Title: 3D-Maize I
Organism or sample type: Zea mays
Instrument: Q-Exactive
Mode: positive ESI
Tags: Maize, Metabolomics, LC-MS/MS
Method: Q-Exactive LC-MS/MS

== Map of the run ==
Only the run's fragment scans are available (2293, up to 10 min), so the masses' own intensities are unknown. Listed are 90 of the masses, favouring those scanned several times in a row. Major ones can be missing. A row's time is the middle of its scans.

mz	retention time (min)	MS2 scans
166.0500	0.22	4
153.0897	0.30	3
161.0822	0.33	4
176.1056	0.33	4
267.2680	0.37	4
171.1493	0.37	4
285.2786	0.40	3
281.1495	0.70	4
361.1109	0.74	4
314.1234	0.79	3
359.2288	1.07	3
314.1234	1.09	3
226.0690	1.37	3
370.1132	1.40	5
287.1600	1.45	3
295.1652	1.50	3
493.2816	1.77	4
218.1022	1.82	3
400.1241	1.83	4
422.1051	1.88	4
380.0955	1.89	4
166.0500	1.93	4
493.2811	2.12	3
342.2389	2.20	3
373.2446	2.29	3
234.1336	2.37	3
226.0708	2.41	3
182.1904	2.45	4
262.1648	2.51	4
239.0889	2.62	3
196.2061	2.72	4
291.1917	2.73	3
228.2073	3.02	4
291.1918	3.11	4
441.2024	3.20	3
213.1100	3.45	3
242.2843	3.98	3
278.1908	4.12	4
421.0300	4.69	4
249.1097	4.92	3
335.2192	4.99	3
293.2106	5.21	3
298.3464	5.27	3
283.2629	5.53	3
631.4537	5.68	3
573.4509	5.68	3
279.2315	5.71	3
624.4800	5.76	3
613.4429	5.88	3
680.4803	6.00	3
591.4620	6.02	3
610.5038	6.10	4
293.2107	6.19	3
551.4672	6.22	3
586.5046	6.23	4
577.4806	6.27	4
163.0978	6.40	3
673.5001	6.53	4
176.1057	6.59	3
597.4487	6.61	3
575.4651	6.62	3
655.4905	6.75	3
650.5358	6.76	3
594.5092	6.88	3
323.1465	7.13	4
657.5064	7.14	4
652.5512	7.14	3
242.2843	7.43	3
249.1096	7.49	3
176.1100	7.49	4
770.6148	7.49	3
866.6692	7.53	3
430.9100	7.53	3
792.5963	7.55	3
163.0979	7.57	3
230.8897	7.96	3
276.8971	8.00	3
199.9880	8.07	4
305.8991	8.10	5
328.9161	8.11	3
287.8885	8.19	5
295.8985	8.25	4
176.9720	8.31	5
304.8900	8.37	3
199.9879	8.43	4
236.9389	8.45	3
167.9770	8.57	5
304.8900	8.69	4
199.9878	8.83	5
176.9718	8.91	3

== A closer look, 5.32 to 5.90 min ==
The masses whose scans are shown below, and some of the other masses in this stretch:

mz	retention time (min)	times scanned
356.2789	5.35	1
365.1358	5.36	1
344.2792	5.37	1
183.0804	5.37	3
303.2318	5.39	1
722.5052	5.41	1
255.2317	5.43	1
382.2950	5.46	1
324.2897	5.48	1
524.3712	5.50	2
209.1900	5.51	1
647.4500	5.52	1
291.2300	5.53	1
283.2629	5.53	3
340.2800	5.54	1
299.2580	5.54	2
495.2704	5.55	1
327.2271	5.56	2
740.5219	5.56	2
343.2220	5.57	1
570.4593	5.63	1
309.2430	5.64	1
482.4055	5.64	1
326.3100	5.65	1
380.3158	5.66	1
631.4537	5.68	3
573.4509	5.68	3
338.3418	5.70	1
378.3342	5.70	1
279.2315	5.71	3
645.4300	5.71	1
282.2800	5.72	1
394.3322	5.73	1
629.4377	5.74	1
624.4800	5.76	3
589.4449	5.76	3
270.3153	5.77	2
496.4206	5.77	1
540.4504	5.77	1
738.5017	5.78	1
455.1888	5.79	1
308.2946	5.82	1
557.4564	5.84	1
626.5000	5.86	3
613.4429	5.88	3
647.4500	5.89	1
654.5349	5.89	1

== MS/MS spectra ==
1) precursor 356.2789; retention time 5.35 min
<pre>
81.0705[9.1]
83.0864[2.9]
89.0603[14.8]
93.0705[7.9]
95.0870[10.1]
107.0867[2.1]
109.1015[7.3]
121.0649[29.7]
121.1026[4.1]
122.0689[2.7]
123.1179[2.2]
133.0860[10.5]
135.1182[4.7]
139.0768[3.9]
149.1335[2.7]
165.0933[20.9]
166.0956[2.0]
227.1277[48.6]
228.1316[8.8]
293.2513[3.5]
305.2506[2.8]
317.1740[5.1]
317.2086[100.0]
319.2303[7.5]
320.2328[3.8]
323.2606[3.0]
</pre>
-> Composition C20H38NO4+; not identified further. Some main peaks are unassigned, so the spectrum may be mixed.

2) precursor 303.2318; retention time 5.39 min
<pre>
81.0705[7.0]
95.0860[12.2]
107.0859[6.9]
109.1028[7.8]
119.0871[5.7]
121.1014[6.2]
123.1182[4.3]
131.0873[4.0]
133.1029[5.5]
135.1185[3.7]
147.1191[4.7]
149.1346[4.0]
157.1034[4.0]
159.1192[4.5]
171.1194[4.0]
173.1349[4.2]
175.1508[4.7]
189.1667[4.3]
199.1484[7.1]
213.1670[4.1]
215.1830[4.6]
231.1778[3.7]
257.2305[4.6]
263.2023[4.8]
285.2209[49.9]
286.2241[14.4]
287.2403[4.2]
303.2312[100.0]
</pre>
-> Composition C20H31O2+; not identified further.

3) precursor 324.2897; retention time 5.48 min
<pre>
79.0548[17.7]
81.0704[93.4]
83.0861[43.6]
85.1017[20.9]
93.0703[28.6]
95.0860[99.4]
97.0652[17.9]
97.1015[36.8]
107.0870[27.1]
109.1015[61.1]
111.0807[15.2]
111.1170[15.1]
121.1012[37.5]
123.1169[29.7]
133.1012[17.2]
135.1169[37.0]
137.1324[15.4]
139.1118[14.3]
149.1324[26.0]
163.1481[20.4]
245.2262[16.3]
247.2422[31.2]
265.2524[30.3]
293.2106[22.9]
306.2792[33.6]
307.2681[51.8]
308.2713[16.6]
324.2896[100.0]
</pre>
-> Ion C20H38NO2+, likely [M+H]+ of C20H37NO2; structure open.
Annotated peaks:
- 324.2896 precursor
- 306.2792 C20H36NO+ loss of H2O
- 265.2524 C18H33O+ loss of C2H5NO
- 247.2422 C18H31+ loss of C2H7NO2
- 245.2262 C18H29+
- 163.1481 C12H19+ loss of C8H19NO2
- 149.1324 C11H17+ loss of C9H21NO2
- 139.1118 C9H15O+ loss of C11H23NO
- 137.1324 C10H17+ loss of C10H21NO2
- 135.1169 C10H15+ loss of C10H23NO2
- 133.1012 C10H13+
- 123.1169 C9H15+
- 121.1012 C9H13+
- 111.1170 C8H15+
- 111.0807 C7H11O+
- 109.1015 C8H13+
- 97.1015 C7H13+
- 97.0652 C6H9O+
- 95.0860 C7H11+
- 93.0703 C7H9+
- 85.1017 C6H13+
- 83.0861 C6H11+
- 81.0704 C6H9+
- 79.0548 C6H7+

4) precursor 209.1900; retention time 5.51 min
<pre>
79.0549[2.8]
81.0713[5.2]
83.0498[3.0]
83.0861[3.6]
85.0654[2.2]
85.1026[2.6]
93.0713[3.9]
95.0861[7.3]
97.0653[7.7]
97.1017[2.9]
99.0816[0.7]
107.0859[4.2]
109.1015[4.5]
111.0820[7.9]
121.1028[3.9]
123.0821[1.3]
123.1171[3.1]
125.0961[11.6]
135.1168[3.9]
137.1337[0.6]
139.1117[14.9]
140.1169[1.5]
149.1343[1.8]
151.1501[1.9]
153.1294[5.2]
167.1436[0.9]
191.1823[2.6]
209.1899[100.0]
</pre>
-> Ion C14H25O+, likely [M+H]+ of C14H24O; structure open.
Annotated peaks:
- 209.1899 precursor
- 167.1436 C11H19O+ loss of C3H6
- 139.1117 C9H15O+ loss of C5H10
- 137.1337 C10H17+ loss of C4H8O
- 135.1168 C10H15+ loss of C4H10O
- 125.0961 C8H13O+ loss of C6H12
- 123.1171 C9H15+ loss of C5H10O
- 109.1015 C8H13+ loss of C6H12O
- 107.0859 C8H11+ loss of C6H14O
- 99.0816 C6H11O+ loss of C8H14
- 97.1017 C7H13+ loss of C7H12O
- 97.0653 C6H9O+ loss of C8H16
- 95.0861 C7H11+ loss of C7H14O
- 85.0654 C5H9O+ loss of C9H16
- 83.0861 C6H11+ loss of C8H14O
- 83.0498 C5H7O+ loss of C9H18
- 79.0549 C6H7+ loss of C8H18O

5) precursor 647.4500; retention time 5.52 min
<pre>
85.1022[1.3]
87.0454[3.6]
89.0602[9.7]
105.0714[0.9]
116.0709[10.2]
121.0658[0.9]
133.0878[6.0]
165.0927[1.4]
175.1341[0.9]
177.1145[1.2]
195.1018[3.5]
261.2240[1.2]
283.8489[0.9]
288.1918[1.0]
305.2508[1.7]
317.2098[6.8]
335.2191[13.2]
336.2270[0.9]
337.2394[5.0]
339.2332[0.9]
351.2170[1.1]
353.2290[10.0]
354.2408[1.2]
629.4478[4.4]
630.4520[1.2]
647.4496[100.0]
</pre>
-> Low-mass fragments fit 116.0709 C5H10NO2+, 89.0602 C4H9O2+. Formula: undetermined. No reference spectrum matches.

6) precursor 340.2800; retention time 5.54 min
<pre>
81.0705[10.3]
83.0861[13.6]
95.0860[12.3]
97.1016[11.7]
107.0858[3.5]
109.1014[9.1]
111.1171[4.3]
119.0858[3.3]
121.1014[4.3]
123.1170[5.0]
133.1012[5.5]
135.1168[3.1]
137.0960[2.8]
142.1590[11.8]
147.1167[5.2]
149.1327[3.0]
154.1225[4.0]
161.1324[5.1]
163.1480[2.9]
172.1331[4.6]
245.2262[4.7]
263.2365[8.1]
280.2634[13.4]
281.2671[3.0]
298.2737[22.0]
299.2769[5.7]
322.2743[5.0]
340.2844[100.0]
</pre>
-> Low-mass fragments fit 149.1327 C11H17+, 142.1590 C9H20N+, 135.1168 C10H15+, 133.1012 C10H13+, 123.1170 C9H15+, 121.1014 C9H13+, 119.0858 C9H11+, 111.1171 C8H15+, 109.1014 C8H13+, 107.0858 C8H11+, 97.1016 C7H13+, 95.0860 C7H11+, 83.0861 C6H11+, 81.0705 C6H9+. Formula: undetermined. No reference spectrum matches.

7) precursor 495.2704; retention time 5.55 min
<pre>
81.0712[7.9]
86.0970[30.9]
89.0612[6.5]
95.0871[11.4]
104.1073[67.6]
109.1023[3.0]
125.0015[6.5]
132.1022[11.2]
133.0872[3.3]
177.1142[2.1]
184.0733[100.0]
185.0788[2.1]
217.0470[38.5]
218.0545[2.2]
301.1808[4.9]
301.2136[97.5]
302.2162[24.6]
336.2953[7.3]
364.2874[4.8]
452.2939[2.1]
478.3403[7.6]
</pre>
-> Low-mass fragments fit 132.1022 C6H14NO2+, 104.1073 C5H14NO+, 86.0970 C5H12N+. Formula: undetermined. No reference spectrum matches.

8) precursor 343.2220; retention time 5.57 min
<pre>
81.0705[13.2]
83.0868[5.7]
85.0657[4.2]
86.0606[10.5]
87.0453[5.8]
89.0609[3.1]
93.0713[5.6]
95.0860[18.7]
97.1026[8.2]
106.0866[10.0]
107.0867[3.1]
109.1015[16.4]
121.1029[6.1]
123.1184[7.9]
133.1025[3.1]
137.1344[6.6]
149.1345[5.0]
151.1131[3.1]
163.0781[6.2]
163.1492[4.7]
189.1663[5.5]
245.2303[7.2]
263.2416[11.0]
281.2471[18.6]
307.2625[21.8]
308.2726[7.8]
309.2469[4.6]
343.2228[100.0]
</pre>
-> Low-mass fragments fit 163.1492 C12H19+, 109.1015 C8H13+, 106.0866 C4H12NO2+, 95.0860 C7H11+, 86.0606 C4H8NO+, 81.0705 C6H9+. Formula: undetermined. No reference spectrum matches.

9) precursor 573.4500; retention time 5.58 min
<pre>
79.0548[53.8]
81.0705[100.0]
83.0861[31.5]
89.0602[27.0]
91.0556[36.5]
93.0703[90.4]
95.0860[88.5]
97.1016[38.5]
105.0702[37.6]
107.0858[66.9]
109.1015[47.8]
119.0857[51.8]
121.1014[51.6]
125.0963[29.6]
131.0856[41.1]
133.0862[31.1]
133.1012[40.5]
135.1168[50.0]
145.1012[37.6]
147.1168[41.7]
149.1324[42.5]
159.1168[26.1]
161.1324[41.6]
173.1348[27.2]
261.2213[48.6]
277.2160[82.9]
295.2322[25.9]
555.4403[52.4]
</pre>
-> Best ion formula, uncertain: C36H61O5+. This scan alone may not settle the call.
Annotated peaks:
- 555.4403 C36H59O4+ loss of H2O
- 277.2160 C18H29O2+
- 261.2213 C18H29O+
- 161.1324 C12H17+
- 159.1168 C12H15+
- 149.1324 C11H17+
- 147.1168 C11H15+
- 145.1012 C11H13+
- 135.1168 C10H15+
- 133.1012 C10H13+
- 131.0856 C10H11+
- 125.0963 C8H13O+
- 121.1014 C9H13+
- 119.0857 C9H11+
- 109.1015 C8H13+
- 107.0858 C8H11+
- 105.0702 C8H9+
- 97.1016 C7H13+
- 95.0860 C7H11+
- 93.0703 C7H9+
- 83.0861 C6H11+
- 81.0705 C6H9+
- 79.0548 C6H7+

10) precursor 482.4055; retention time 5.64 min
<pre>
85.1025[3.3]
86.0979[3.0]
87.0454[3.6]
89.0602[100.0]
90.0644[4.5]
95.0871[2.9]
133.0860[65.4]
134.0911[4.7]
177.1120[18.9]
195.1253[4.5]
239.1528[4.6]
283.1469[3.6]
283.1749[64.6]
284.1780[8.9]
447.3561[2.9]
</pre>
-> Ion C25H56NO7+, likely [M+NH4]+ of C25H52O7; structure open. Class: Organooxygen compounds.
Candidates for C25H52O7 [M+NH4]+, with the chance of each:
- CCCCCCCCCCCCCOCCOCCOCCOCCOCCOCCO, p=27%
- CCCCCCCCCCCC(C)OCCOCCOCCOCCOCCOCCO (in silico), p=8%
- not listed, p=65%
Annotated peaks:
- 283.1749 C12H27O7+ loss of C13H29N

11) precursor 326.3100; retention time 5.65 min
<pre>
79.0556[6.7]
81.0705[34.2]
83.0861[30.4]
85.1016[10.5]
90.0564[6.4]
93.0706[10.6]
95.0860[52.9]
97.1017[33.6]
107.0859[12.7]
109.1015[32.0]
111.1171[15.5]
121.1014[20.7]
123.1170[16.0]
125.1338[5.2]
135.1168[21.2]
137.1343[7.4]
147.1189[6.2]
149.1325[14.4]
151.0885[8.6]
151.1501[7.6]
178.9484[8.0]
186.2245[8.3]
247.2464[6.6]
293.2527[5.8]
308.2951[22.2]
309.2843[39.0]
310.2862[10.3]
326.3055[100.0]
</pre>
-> Mass differences fit NH3 to 309.2843. Low-mass fragments fit 123.1170 C9H15+, 121.1014 C9H13+, 111.1171 C8H15+, 109.1015 C8H13+, 107.0859 C8H11+, 97.1017 C7H13+, 95.0860 C7H11+, 93.0706 C7H9+, 85.1016 C6H13+, 83.0861 C6H11+, 81.0705 C6H9+. Formula: undetermined. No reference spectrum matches.

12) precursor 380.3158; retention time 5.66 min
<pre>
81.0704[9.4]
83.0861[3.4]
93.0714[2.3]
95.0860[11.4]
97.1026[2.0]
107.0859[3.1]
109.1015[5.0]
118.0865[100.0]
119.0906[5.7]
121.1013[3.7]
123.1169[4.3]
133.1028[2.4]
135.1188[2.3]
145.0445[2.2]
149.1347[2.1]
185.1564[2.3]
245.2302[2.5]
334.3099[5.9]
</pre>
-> Ion C23H42NO3+, likely [M+H]+ of C23H41NO3; structure open. Class: Carboxylic acids and derivatives.
Annotated peaks:
- 123.1169 C9H15+
- 118.0865 C5H12NO2+
- 109.1015 C8H13+
- 95.0860 C7H11+
- 81.0704 C6H9+

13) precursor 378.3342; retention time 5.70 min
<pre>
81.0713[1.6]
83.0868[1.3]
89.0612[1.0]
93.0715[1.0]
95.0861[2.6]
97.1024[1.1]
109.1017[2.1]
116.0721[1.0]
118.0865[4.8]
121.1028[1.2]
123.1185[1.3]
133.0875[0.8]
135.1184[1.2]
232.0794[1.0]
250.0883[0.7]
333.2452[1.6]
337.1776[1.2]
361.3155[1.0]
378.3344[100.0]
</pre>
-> Composition C22H45NNaO2+; not identified further. Another ion of the same compound would help confirm this.

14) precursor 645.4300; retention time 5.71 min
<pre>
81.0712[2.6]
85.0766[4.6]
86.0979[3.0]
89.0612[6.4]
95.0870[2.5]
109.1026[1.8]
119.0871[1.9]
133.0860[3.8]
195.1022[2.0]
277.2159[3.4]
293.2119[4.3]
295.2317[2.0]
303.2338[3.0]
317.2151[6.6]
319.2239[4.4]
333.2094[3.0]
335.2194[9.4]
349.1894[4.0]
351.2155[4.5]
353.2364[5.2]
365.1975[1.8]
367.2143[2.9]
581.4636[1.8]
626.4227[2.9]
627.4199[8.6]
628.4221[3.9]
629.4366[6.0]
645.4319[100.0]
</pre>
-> Mass differences fit H2O to 627.4199. Low-mass fragments fit 133.0860 C6H13O3+, 85.0766 C4H9N2+. Formula: undetermined. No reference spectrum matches.

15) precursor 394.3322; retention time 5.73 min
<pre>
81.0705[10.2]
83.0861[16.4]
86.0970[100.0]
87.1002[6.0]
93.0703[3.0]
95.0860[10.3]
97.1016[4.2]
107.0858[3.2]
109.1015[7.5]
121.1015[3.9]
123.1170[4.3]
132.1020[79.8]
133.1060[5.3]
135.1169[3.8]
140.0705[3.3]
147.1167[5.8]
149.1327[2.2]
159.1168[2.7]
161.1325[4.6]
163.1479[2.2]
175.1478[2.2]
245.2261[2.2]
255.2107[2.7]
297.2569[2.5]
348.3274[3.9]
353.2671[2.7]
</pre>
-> Tentatively the lipid FA 18:2 amide of leucine (C24H43NO3, [M+H]+).
Annotated peaks:
- 161.1325 C12H17+
- 147.1167 C11H15+
- 132.1020 C6H14NO2+
- 123.1170 C9H15+
- 109.1015 C8H13+
- 97.1016 C7H13+
- 95.0860 C7H11+
- 86.0970 C5H12N+
- 83.0861 C6H11+
- 81.0705 C6H9+

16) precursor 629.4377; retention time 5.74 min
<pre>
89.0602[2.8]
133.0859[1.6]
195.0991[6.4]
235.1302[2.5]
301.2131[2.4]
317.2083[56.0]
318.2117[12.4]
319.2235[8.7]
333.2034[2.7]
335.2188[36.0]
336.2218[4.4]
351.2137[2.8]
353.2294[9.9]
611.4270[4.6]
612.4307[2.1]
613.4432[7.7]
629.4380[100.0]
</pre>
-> Ion C36H62NaO7+, likely [M+Na]+ of C36H62O7; structure open.

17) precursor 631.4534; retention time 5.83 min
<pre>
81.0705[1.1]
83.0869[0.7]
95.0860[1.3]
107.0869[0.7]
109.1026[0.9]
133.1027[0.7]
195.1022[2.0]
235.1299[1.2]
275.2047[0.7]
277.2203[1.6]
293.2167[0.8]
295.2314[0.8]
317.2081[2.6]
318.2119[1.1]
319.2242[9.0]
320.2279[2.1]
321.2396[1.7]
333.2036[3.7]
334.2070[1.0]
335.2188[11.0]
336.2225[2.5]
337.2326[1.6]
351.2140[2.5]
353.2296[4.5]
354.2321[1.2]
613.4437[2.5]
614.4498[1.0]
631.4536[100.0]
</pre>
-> Ion C36H64NaO7+, likely [M+Na]+ of C36H64O7; structure open.

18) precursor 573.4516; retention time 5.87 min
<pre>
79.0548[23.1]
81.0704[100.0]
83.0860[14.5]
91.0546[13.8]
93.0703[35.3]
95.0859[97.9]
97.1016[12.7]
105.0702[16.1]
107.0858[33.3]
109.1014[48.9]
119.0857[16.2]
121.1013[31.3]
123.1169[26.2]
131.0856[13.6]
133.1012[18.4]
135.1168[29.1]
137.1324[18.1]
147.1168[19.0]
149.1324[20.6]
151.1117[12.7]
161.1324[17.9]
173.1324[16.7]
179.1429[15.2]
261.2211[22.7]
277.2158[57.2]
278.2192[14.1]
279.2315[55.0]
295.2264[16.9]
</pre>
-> Best ion formula, uncertain: C36H61O5+.
Annotated peaks:
- 261.2211 C18H29O+
- 179.1429 C12H19O+
- 173.1324 C13H17+
- 161.1324 C12H17+
- 151.1117 C10H15O+
- 149.1324 C11H17+
- 147.1168 C11H15+
- 137.1324 C10H17+
- 135.1168 C10H15+
- 133.1012 C10H13+
- 131.0856 C10H11+
- 123.1169 C9H15+
- 121.1013 C9H13+
- 119.0857 C9H11+
- 109.1014 C8H13+
- 107.0858 C8H11+
- 105.0702 C8H9+
- 97.1016 C7H13+
- 95.0859 C7H11+
- 93.0703 C7H9+
- 91.0546 C7H7+
- 83.0860 C6H11+
- 81.0704 C6H9+
- 79.0548 C6H7+

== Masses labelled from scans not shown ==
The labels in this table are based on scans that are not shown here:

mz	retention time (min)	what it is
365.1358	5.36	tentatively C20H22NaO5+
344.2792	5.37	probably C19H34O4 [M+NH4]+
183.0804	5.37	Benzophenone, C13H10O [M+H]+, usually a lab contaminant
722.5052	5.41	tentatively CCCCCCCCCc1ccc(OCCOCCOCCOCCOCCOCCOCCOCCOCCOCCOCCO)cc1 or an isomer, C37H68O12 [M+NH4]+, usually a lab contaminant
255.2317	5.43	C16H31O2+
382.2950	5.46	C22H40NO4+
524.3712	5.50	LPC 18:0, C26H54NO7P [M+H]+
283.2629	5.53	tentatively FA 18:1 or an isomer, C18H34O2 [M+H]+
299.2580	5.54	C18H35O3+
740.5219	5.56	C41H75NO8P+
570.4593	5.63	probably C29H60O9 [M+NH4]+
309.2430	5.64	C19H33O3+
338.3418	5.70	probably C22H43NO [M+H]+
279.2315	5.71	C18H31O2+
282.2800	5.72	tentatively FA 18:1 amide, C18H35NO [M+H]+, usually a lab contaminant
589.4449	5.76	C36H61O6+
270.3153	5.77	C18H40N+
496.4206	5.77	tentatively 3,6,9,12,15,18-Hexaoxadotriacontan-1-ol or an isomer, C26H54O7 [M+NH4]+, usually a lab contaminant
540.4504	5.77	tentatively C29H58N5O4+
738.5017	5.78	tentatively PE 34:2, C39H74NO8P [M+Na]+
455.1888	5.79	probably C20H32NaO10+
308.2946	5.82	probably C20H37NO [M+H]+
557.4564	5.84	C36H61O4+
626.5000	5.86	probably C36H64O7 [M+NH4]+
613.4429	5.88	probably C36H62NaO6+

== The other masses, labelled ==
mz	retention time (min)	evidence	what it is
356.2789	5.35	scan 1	probably C20H38NO4+ (the spectrum may be mixed), in a PEG-type series, so probably a contaminant
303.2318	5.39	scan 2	probably C20H31O2+
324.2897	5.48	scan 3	probably C20H37NO2 [M+H]+
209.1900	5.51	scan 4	probably C14H24O [M+H]+
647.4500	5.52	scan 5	unassigned
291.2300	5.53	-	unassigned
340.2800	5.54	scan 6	unassigned
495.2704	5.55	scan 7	unassigned
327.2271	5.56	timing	probably [M+2Na-H]+ of the molecule that gives 283.2629 (tentatively FA 18:1 or an isomer)
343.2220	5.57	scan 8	unassigned
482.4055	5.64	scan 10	probably C25H52O7 [M+NH4]+
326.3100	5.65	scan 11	unassigned
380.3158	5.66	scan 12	probably C23H41NO3 [M+H]+
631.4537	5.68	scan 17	probably C36H64O7 [M+Na]+
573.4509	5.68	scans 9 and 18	tentatively C36H61O5+
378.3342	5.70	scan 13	probably C22H45NNaO2+
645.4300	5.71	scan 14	unassigned
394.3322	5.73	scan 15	tentatively FA 18:2 amide of leucine, C24H43NO3 [M+H]+
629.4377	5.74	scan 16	probably C36H62O7 [M+Na]+
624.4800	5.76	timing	probably [M+NH4]+ of the molecule that gives 629.4377 (C36H62O7)
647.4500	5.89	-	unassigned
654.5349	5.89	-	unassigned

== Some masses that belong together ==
- At 5.53 min, 2 masses probably come from one molecule, tentatively FA 18:1 or an isomer (C18H34O2): 283.2629 [M+H]+ and 327.2271 [M+2Na-H]+.
- At 5.74 min, 2 masses probably come from one molecule, C36H62O7: 629.4377 [M+Na]+ and 624.4800 [M+NH4]+.